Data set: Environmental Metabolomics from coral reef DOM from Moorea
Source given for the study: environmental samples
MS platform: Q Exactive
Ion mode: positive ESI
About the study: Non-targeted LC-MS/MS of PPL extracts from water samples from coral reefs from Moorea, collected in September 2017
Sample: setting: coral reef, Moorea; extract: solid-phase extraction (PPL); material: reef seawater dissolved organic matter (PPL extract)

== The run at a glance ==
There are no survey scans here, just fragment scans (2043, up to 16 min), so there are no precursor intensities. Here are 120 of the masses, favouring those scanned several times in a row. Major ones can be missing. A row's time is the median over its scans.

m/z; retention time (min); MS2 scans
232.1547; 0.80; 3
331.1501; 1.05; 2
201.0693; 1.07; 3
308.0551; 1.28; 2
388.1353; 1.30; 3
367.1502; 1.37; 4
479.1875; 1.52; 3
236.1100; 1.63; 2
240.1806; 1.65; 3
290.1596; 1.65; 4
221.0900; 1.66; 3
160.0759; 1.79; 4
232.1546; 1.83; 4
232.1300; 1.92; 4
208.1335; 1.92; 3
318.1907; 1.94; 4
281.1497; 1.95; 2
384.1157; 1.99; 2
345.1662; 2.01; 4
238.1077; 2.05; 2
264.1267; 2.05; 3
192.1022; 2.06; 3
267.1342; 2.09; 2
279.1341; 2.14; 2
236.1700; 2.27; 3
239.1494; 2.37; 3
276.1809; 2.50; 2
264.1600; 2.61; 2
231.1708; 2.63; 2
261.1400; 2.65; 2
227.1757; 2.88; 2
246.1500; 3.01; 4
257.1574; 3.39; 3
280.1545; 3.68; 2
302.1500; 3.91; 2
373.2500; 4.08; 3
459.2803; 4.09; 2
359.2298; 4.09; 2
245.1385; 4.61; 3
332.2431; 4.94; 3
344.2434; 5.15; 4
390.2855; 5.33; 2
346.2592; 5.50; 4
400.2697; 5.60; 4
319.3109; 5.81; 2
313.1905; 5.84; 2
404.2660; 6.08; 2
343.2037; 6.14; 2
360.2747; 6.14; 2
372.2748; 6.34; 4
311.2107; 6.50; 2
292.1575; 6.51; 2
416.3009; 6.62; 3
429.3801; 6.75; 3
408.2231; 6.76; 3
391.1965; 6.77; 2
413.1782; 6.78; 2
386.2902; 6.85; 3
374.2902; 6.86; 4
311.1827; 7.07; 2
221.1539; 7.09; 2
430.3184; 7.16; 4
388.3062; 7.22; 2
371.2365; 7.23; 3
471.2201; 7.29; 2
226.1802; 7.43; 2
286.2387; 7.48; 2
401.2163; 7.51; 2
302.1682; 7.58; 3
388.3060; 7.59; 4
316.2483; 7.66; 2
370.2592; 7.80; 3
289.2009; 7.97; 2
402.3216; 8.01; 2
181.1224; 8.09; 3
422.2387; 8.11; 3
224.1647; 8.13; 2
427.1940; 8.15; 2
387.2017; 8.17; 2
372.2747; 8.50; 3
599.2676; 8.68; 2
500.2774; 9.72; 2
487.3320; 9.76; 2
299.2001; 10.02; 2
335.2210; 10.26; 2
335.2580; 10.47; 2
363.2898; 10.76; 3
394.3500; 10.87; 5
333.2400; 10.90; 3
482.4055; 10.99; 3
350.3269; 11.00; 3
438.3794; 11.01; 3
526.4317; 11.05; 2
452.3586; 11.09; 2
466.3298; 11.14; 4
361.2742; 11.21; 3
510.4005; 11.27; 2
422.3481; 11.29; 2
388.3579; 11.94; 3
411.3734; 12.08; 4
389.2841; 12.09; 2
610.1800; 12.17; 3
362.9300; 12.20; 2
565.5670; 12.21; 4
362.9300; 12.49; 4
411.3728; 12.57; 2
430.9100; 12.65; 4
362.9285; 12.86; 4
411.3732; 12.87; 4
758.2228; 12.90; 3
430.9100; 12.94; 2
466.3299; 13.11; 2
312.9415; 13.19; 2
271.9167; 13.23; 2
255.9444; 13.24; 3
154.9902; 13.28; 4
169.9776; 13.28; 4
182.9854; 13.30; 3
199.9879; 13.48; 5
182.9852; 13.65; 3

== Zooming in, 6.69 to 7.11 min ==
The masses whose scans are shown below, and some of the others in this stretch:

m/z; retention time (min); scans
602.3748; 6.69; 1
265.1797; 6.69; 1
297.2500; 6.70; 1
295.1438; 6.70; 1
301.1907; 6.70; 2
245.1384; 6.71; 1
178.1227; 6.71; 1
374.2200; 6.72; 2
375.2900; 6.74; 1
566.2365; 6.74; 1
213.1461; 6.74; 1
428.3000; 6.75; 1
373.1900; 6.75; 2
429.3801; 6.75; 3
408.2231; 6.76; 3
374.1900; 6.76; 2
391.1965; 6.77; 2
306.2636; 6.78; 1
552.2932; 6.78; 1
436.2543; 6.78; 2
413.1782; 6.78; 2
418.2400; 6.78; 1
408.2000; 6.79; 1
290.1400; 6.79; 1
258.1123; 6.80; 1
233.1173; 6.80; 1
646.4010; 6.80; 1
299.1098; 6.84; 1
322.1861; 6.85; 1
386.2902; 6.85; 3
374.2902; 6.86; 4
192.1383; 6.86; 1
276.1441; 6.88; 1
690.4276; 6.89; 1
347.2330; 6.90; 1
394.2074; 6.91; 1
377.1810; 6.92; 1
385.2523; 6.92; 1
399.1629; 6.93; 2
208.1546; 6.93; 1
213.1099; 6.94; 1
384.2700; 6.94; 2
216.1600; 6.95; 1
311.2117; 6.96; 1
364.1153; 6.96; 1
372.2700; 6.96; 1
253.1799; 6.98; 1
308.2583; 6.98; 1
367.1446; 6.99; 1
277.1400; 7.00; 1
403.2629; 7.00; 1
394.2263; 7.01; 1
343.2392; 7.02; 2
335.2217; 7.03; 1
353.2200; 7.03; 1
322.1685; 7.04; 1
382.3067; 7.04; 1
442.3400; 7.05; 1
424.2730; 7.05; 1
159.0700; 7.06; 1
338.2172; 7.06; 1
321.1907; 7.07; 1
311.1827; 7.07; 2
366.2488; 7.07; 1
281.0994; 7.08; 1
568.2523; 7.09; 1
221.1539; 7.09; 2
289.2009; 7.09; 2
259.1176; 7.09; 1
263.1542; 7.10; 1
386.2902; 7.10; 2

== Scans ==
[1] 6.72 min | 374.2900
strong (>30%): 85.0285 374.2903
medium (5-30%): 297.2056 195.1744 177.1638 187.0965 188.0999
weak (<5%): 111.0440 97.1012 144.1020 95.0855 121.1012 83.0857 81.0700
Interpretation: acylcarnitine; CAR 13:0;O; C20H39NO5; [M+H]+.
Peaks:
374.2903 C20H40NO5+ (precursor)
297.2056 C17H29O4+
195.1744 C13H23O+
187.0965 C9H15O4+
177.1638 C13H21+
111.0440 C6H7O2+
97.1012 C7H13+
85.0285 C4H5O2+

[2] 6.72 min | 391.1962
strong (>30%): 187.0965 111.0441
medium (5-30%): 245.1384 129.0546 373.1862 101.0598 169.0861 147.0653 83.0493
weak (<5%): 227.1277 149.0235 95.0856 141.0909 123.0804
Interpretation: Composition C18H31O9+; not identified further. (p = 1.00).
Peaks:
373.1862 C18H29O8+ loss of H2O
245.1384 C12H21O5+
187.0965 C9H15O4+
169.0861 C9H13O3+
147.0653 C6H11O4+
129.0546 C6H9O3+
111.0441 C6H7O2+
101.0598 C5H9O2+
83.0493 C5H7O+

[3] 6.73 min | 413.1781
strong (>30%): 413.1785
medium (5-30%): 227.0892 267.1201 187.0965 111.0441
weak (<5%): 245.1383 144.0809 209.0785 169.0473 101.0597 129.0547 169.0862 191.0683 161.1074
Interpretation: Likely formula C18H30O9 ([M+Na]+, ion C18H30NaO9+). (p = 0.98).
Peaks:
413.1785 C18H30NaO9+ (precursor)
267.1201 C12H20NaO5+
245.1383 C12H21O5+
227.0892 C9H16NaO5+
209.0785 C9H14NaO4+
187.0965 C9H15O4+
169.0862 C9H13O3+
169.0473 C6H10NaO4+
129.0547 C6H9O3+
111.0441 C6H7O2+
101.0597 C5H9O2+

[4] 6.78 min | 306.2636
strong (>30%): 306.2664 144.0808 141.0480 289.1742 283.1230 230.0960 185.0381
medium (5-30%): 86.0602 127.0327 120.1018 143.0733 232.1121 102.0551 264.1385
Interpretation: Fragments with one fitting formula: 120.1018 C5H14NO2+, 102.0551 C4H8NO2+, 86.0602 C4H8NO+.

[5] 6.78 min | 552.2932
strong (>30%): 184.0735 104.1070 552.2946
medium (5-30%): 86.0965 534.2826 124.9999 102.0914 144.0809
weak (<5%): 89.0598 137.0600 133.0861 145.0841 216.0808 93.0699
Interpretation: Tentative formulas, best first: C30H43NNaO7+ 0.84. Top candidate: [M+Na]+ of C30H43NO7. If C30H43NNaO7+: assigned product ions: 534.2826 C30H41NNaO6+, 144.0809 C10H10N+, 104.1070 C5H14NO+, 102.0914 C5H12NO+, 86.0965 C5H12N+. Losses from the precursor: H2O to 534.2826.

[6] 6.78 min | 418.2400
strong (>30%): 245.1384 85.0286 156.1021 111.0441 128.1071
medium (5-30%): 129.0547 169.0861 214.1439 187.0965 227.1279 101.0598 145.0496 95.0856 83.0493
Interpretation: Fragments with one fitting formula: 156.1021 C8H14NO2+, 129.0547 C6H9O3+, 128.1071 C7H14NO+, 111.0441 C6H7O2+, 101.0598 C5H9O2+, 95.0856 C7H11+, 85.0286 C4H5O2+, 83.0493 C5H7O+.

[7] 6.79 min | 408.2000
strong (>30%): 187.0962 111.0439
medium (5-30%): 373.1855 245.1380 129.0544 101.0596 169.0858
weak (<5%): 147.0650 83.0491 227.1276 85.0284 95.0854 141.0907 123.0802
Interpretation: Tentative formulas, best first: C19H31NNaO7+ 0.46.

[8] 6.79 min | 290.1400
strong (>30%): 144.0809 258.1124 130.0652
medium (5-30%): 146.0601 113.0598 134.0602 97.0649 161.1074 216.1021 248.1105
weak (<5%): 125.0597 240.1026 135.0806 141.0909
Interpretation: Tentative formulas, best first: C16H20NO4+ 0.14. Losses from the precursor: C6H10O4 to 144.0809. Fragments with one fitting formula: 161.1074 C10H13N2+, 144.0809 C10H10N+, 130.0652 C9H8N+, 113.0598 C6H9O2+, 97.0649 C6H9O+. Commonly read as 130.0652 (indole methylene), though other structures fit.

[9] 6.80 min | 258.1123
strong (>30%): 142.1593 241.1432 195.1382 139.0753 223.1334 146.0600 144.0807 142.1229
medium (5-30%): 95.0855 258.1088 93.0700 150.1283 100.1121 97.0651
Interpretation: Fragments with one fitting formula: 150.1283 C10H16N+, 144.0807 C10H10N+, 100.1121 C6H14N+, 97.0651 C6H9O+, 95.0855 C7H11+, 93.0700 C7H9+.

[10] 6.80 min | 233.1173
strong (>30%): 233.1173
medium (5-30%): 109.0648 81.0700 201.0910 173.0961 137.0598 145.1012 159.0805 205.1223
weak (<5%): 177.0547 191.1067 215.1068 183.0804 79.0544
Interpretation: Composition C14H17O3+; not identified further. (p = 1.00).
Peaks:
233.1173 C14H17O3+ (precursor)
215.1068 C14H15O2+ loss of H2O
205.1223 C13H17O2+ loss of CO
201.0910 C13H13O2+ loss of CH4O
191.1067 C12H15O2+ loss of C2H2O
183.0804 C13H11O+
177.0547 C10H9O3+ loss of C4H8
173.0961 C12H13O+ loss of C2H4O2
159.0805 C11H11O+ loss of C3H6O2
145.1012 C11H13+ loss of C3H4O3
137.0598 C8H9O2+ loss of C6H8O
109.0648 C7H9O+
81.0700 C6H9+
79.0544 C6H7+

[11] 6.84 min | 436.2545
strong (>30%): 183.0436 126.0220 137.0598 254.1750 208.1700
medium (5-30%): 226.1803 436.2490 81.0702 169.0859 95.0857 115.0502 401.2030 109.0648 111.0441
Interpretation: Tentative composition C20H38NO9+. This scan alone may not settle the call. (p = 0.70).
Peaks:
254.1750 C14H24NO3+
226.1803 C13H24NO2+
208.1700 C13H22NO+
183.0436 C12H7O2+
169.0859 C9H13O3+
137.0598 C8H9O2+
111.0441 C6H7O2+
109.0648 C7H9O+
95.0857 C7H11+
81.0702 C6H9+

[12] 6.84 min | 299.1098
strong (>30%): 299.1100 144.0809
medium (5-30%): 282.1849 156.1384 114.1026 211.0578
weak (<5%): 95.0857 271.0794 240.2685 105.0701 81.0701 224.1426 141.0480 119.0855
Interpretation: Tentative composition C12H20NaO7+. This ion alone may not settle the call.

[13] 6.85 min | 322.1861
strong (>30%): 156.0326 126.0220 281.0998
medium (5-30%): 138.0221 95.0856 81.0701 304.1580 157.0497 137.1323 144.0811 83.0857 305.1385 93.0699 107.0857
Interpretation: Composition C14H28NO7+; not identified further. This scan alone may not settle the call. Some main peaks are unassigned, so the spectrum may be mixed.

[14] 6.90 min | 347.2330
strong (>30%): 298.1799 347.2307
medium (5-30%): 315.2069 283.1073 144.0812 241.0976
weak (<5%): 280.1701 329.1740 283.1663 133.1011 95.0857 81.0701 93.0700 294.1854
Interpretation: Tentative formulas, best first: C20H31N2O3+ 0.37. Losses from the precursor: CH4O to 315.2069. Fragments with one fitting formula: 144.0812 C10H10N+.

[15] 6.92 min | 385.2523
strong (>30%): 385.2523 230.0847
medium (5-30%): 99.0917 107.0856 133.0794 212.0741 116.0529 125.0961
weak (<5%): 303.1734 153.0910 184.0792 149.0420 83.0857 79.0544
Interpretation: Likely formula C20H36N2O3S ([M+H]+, ion C20H37N2O3S+). (p = 0.96).
Peaks:
385.2523 C20H37N2O3S+ (precursor)
303.1734 C14H27N2O3S+ loss of C6H10
230.0847 C10H16NO3S+
212.0741 C10H14NO2S+
184.0792 C9H14NOS+
153.0910 C9H13O2+
149.0420 C9H9S+
133.0794 C5H13N2S+
125.0961 C8H13O+
116.0529 C5H10NS+
107.0856 C8H11+
99.0917 C5H11N2+
83.0857 C6H11+
79.0544 C6H7+

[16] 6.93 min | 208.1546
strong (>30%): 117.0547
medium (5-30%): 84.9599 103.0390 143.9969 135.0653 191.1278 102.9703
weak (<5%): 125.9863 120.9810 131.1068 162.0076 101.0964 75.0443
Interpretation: Likely formula C9H18O4 ([M+NH4]+, ion C9H22NO4+). Some main peaks are unassigned, so the spectrum may be mixed.

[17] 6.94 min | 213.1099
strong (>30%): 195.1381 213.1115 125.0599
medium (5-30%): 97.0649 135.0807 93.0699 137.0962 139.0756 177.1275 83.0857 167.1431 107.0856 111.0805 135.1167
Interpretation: Appears at about the same time as scan 16, and the two masses fit one molecule, C9H18O4, as [M+NH4]+ there and [M+Na]+ here. That would make the ion C9H18NaO4+.
Peaks:
213.1115 C9H18NaO4+ (precursor)
139.0756 C8H11O2+
137.0962 C9H13O+
135.0807 C9H11O+
125.0599 C7H9O2+
111.0805 C7H11O+
107.0856 C8H11+
97.0649 C6H9O+
93.0699 C7H9+
83.0857 C6H11+

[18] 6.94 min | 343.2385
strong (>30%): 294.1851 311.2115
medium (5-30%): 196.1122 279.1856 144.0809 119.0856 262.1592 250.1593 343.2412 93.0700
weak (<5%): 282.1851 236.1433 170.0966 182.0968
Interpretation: Likely formula C21H30N2O2 ([M+H]+, ion C21H31N2O2+). (p = 0.95).
Peaks:
343.2412 C21H31N2O2+ (precursor)
311.2115 C20H27N2O+ loss of CH4O
294.1851 C20H24NO+
282.1851 C19H24NO+ loss of C2H7NO
279.1856 C19H23N2+
262.1592 C19H20N+
250.1593 C18H20N+
196.1122 C14H14N+
170.0966 C12H12N+
144.0809 C10H10N+
119.0856 C9H11+
93.0700 C7H9+

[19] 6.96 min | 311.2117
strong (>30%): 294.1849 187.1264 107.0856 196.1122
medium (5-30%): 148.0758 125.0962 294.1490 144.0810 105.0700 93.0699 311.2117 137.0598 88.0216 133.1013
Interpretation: Tentative composition C20H27N2O+. (p = 0.60).
Peaks:
311.2117 C20H27N2O+ (precursor)
294.1849 C20H24NO+ loss of NH3
196.1122 C14H14N+
148.0758 C9H10NO+
144.0810 C10H10N+
133.1013 C10H13+
125.0962 C8H13O+
107.0856 C8H11+
105.0700 C8H9+
93.0699 C7H9+

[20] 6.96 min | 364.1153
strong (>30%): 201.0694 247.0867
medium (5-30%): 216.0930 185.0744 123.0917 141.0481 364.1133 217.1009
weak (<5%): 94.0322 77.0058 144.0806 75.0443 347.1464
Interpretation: Tentative formulas, best first: C17H22N3O2S2+ 0.71. Top candidate: [M+H]+ of C17H21N3O2S2. If C17H22N3O2S2+: peaks explained: 217.1009 C9H17N2O2S+, 185.0744 C8H13N2OS+, 141.0481 C6H9N2S+, 123.0917 C7H11N2+.

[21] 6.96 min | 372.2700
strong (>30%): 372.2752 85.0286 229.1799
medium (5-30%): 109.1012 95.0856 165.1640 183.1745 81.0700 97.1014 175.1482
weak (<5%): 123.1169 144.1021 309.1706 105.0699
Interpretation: Fragments with one fitting formula: 165.1640 C12H21+, 144.1021 C7H14NO2+, 123.1169 C9H15+, 109.1012 C8H13+, 105.0699 C8H9+, 97.1014 C7H13+, 95.0856 C7H11+, 85.0286 C4H5O2+, 81.0700 C6H9+.

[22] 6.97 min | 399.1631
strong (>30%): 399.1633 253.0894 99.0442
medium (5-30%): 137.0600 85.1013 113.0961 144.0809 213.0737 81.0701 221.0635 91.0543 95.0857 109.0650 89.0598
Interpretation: Likely formula C17H28O9 ([M+Na]+, ion C17H28NaO9+). This scan alone may not settle the call. (p = 0.86).
Peaks:
399.1633 C17H28NaO9+ (precursor)
221.0635 C6H14NaO7+
213.0737 C8H14NaO5+
137.0600 C8H9O2+
113.0961 C7H13O+
109.0650 C7H9O+
99.0442 C5H7O2+
95.0857 C7H11+
91.0543 C7H7+
89.0598 C4H9O2+
85.1013 C6H13+
81.0701 C6H9+

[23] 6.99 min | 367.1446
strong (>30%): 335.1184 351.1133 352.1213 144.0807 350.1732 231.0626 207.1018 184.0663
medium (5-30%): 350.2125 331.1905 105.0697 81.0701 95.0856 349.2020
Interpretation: Losses from the precursor: CH4O to 335.1184. Fragments with one fitting formula: 144.0807 C10H10N+, 105.0697 C8H9+, 95.0856 C7H11+, 81.0701 C6H9+.

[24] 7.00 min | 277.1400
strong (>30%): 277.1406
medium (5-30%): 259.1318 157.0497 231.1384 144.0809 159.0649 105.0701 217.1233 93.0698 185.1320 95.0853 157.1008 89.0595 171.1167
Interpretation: Tentative composition C14H22NaO4+. This scan alone may not settle the call. (p = 0.71).
Peaks:
277.1406 C14H22NaO4+ (precursor)
259.1318 C14H20NaO3+ loss of H2O
217.1233 C14H17O2+
185.1320 C14H17+
171.1167 C13H15+
159.0649 C7H11O4+
157.1008 C12H13+
157.0497 C7H9O4+
105.0701 C8H9+
95.0853 C7H11+
93.0698 C7H9+

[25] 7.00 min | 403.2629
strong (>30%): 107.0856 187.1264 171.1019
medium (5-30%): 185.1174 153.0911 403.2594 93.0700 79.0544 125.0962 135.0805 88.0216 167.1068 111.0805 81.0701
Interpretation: Tentative composition C20H39N2O4S+. This ion alone may not settle the call. (p = 0.88).
Peaks:
403.2594 C20H39N2O4S+ (precursor)
187.1264 C9H19N2S+
185.1174 C10H17O3+
171.1019 C9H15O3+
167.1068 C10H15O2+
153.0911 C9H13O2+
135.0805 C9H11O+
125.0962 C8H13O+
111.0805 C7H11O+
107.0856 C8H11+
93.0700 C7H9+
88.0216 C3H6NS+
81.0701 C6H9+
79.0544 C6H7+

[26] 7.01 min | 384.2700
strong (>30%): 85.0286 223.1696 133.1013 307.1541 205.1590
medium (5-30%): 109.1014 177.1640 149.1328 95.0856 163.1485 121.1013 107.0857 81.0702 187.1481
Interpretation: Fragments with one fitting formula: 163.1485 C12H19+, 149.1328 C11H17+, 133.1013 C10H13+, 121.1013 C9H13+, 109.1014 C8H13+, 107.0857 C8H11+, 95.0856 C7H11+, 85.0286 C4H5O2+, 81.0702 C6H9+.

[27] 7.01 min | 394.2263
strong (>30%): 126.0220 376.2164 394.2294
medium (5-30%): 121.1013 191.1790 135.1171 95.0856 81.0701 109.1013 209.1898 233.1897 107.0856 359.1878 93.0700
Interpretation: Tentative composition C18H36NO6S+. (p = 0.67).
Ranked candidates for C18H35NO6S [M+H]+:
O=C(CCCCCCCCO)CCCCCCC(=O)NCCS(=O)(=O)O (in silico): 5%
O=C(CCCCCCO)CCCCCCCCC(=O)NCCS(=O)(=O)O (in silico): 4%
O=C(O)CCCCCCCCCCCCCCC(=O)NCCS(=O)(=O)O (in silico): 4%
something else: 87%
Peaks:
394.2294 C18H36NO6S+ (precursor)
376.2164 C18H34NO5S+ loss of H2O
359.1878 C18H31O5S+ loss of H2O + NH3
233.1897 C16H25O+
209.1898 C14H25O+
191.1790 C14H23+
135.1171 C10H15+
126.0220 C2H8NO3S+
121.1013 C9H13+
109.1013 C8H13+
107.0856 C8H11+
95.0856 C7H11+
93.0700 C7H9+
81.0701 C6H9+

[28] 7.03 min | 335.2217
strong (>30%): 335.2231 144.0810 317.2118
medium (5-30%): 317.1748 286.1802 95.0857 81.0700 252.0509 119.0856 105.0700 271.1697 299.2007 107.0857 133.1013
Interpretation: Composition C20H31O4+; not identified further. (p = 0.99).
Ranked candidates for C20H30O4 [M+H]+:
bicyclo-PGE2, CCCCC1C(=O)CCC2C(CC=CCCCC(=O)O)C(=O)CC12: 8%
CC(C)C1(O)C=C2C(=O)CC3C(C)(C(=O)O)CCCC3(C)C2CC1: 5%
something else: 87%
Peaks:
335.2231 C20H31O4+ (precursor)
317.2118 C20H29O3+ loss of H2O
299.2007 C20H27O2+ loss of 2 H2O
271.1697 C18H23O2+
133.1013 C10H13+
119.0856 C9H11+
107.0857 C8H11+
105.0700 C8H9+
95.0857 C7H11+
81.0700 C6H9+

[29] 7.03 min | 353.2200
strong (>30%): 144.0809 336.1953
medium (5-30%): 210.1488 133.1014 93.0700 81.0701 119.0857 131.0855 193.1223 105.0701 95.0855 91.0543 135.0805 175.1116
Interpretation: Tentative composition C20H30N2NaO2+. (p = 0.58).
Ranked candidates for C20H30N2O2 [M+Na]+:
3-hydroxydecanoyl tryptamine, CCCCCCCC(O)CC(=O)NCCc1c[nH]c2ccccc12 (in silico): 11%
something else: 89%
Peaks:
336.1953 C20H27NNaO2+ loss of NH3
210.1488 C12H20NO2+
193.1223 C12H17O2+
175.1116 C12H15O+
144.0809 C10H10N+
135.0805 C9H11O+
133.1014 C10H13+
131.0855 C10H11+
119.0857 C9H11+
105.0701 C8H9+
95.0855 C7H11+
93.0700 C7H9+
91.0543 C7H7+
81.0701 C6H9+

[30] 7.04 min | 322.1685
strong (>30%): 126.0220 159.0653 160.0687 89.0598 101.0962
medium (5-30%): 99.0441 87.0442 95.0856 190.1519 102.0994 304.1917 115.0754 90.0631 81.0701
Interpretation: Tentative composition C14H28NO5S+. (p = 0.57).
Peaks:
159.0653 C7H11O4+
126.0220 C2H8NO3S+
115.0754 C6H11O2+
101.0962 C6H13O+
99.0441 C5H7O2+
95.0856 C7H11+
89.0598 C4H9O2+
87.0442 C4H7O2+
81.0701 C6H9+

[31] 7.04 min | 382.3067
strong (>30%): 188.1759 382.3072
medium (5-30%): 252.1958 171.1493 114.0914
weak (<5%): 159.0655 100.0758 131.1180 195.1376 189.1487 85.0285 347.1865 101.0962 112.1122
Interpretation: Tentative composition C21H40N3O3+. (p = 0.59).
Peaks:
382.3072 C21H40N3O3+ (precursor)
252.1958 C15H26NO2+
188.1759 C9H22N3O+
171.1493 C9H19N2O+
114.0914 C6H12NO+

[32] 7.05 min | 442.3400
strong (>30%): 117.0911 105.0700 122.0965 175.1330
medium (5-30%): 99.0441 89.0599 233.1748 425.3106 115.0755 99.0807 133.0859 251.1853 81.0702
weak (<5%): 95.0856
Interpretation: Composition C21H48NO8+; not identified further. (p = 0.99).
Peaks:
425.3106 C21H45O8+ loss of NH3
251.1853 C12H27O5+
233.1748 C12H25O4+
175.1330 C9H19O3+
133.0859 C6H13O3+
117.0911 C6H13O2+
115.0755 C6H11O2+
105.0700 C8H9+
99.0807 C6H11O+
99.0441 C5H7O2+
95.0856 C7H11+
89.0599 C4H9O2+
81.0702 C6H9+

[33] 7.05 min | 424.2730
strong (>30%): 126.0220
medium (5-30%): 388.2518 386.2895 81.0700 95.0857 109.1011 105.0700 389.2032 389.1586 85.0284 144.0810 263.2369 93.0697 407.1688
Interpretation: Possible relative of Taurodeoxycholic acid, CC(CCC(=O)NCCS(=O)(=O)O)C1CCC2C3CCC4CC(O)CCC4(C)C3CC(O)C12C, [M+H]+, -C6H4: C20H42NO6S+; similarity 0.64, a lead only. Tentative formulas, best first: C20H42NO6S+ 0.19. Losses from the precursor: 2 H2O to 388.2518. Fragments with one fitting formula: 144.0810 C10H10N+, 109.1011 C8H13+, 105.0700 C8H9+, 95.0857 C7H11+, 93.0697 C7H9+, 85.0284 C4H5O2+, 81.0700 C6H9+.

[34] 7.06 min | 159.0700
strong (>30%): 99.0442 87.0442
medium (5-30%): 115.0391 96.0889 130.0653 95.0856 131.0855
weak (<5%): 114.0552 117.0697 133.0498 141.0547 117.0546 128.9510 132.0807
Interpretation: Reads as inorganic or metal-containing ion. This scan alone may not settle the call. (p = 0.78)

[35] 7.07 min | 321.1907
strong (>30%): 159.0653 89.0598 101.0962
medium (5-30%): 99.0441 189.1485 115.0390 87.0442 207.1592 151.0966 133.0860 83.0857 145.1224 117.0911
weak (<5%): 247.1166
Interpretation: Likely formula C15H28O7 ([M+H]+, ion C15H29O7+). (p = 0.97).
Peaks:
207.1592 C10H23O4+
189.1485 C10H21O3+
159.0653 C7H11O4+
151.0966 C6H15O4+
145.1224 C8H17O2+
133.0860 C6H13O3+
117.0911 C6H13O2+
115.0390 C5H7O3+
101.0962 C6H13O+
99.0441 C5H7O2+
89.0598 C4H9O2+
87.0442 C4H7O2+
83.0857 C6H11+

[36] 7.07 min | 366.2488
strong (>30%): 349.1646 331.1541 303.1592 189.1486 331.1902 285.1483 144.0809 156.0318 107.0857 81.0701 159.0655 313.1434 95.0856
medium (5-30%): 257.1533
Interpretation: Fragments with one fitting formula: 159.0655 C7H11O4+, 144.0809 C10H10N+, 107.0857 C8H11+, 95.0856 C7H11+, 81.0701 C6H9+.

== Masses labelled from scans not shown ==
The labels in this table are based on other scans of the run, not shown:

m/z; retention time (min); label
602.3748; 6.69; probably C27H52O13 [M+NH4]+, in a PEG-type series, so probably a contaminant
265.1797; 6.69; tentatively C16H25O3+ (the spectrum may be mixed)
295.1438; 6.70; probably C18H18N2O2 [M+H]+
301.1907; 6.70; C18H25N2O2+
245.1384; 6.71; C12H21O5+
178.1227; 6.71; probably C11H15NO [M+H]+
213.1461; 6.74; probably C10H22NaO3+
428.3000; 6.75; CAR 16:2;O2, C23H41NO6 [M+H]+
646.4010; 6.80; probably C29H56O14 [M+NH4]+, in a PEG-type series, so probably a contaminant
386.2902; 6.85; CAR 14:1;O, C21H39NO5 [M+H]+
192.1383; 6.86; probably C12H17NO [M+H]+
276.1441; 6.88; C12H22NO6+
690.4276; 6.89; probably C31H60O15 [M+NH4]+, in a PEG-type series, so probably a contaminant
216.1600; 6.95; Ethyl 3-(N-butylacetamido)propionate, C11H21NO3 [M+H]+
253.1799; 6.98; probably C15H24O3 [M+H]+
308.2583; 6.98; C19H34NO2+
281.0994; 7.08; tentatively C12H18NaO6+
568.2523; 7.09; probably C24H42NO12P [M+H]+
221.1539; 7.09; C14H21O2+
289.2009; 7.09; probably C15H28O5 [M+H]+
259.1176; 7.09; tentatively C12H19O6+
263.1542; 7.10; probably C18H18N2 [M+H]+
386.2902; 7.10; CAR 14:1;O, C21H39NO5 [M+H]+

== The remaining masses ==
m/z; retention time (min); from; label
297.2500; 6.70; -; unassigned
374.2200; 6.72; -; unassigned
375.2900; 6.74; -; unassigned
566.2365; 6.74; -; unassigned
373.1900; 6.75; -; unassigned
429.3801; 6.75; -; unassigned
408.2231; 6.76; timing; probably [M+NH4]+ of the molecule that gives 413.1782 (C18H30O9)
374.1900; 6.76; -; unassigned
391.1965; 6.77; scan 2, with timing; probably [M+H]+ of the molecule that gives 413.1782 (C18H30O9)
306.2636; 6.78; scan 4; unassigned
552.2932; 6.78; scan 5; unassigned
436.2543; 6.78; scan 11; tentatively C20H38NO9+
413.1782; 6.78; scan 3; probably C18H30O9 [M+Na]+
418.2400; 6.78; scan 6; unassigned
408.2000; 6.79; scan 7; unassigned
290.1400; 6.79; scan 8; unassigned
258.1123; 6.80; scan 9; unassigned
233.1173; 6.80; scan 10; C14H17O3+
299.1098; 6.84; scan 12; tentatively C12H20NaO7+
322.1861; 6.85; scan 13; probably C14H28NO7+ (the spectrum may be mixed)
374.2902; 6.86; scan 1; CAR 13:0;O, C20H39NO5 [M+H]+
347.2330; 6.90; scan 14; unassigned
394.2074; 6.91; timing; probably [M+NH4]+ of the molecule that gives 399.1629 (C17H28O9)
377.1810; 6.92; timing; probably [M+H]+ of the molecule that gives 399.1629 (C17H28O9)
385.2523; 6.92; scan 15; probably C20H36N2O3S [M+H]+
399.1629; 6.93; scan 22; probably C17H28O9 [M+Na]+
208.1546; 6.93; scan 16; probably C9H18O4 [M+NH4]+ (the spectrum may be mixed)
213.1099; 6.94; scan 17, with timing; probably [M+Na]+ of the molecule that gives 208.1546 (C9H18O4)
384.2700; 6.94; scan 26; unassigned
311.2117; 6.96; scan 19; tentatively C20H27N2O+
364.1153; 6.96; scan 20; unassigned
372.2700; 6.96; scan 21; unassigned
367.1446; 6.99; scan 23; unassigned
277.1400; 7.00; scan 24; tentatively C14H22NaO4+
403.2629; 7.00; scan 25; tentatively C20H39N2O4S+
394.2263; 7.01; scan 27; tentatively C18H36NO6S+
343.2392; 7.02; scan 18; probably C21H30N2O2 [M+H]+
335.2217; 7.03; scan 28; C20H31O4+
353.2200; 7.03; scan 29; tentatively C20H30N2NaO2+
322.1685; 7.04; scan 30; tentatively C14H28NO5S+
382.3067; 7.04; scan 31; tentatively C21H40N3O3+
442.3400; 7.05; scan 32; C21H48NO8+
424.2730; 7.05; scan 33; unassigned
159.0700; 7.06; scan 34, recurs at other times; probably an inorganic or metal-containing ion (perhaps background, or a peak's tail)
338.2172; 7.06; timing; probably [M+NH4]+ of the molecule that gives 321.1907 (C15H28O7)
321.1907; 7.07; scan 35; probably C15H28O7 [M+H]+
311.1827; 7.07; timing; probably [M+Na]+ of the molecule that gives 289.2009 (C15H28O5)
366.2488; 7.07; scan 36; unassigned

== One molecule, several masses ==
- At 6.78 min, 3 masses probably come from one molecule, C18H30O9: 413.1782 [M+Na]+, 391.1965 [M+H]+ and 408.2231 [M+NH4]+.
- At 6.93 min, 3 masses probably come from one molecule, C17H28O9: 399.1629 [M+Na]+, 377.1810 [M+H]+ and 394.2074 [M+NH4]+.
- At 6.93 min, 2 masses probably come from one molecule, C9H18O4: 208.1546 [M+NH4]+ and 213.1099 [M+Na]+.
- At 7.07 min, 2 masses probably come from one molecule, C15H28O7: 321.1907 [M+H]+ and 338.2172 [M+NH4]+.
- At 7.09 min, 2 masses probably come from one molecule, C15H28O5: 289.2009 [M+H]+ and 311.1827 [M+Na]+.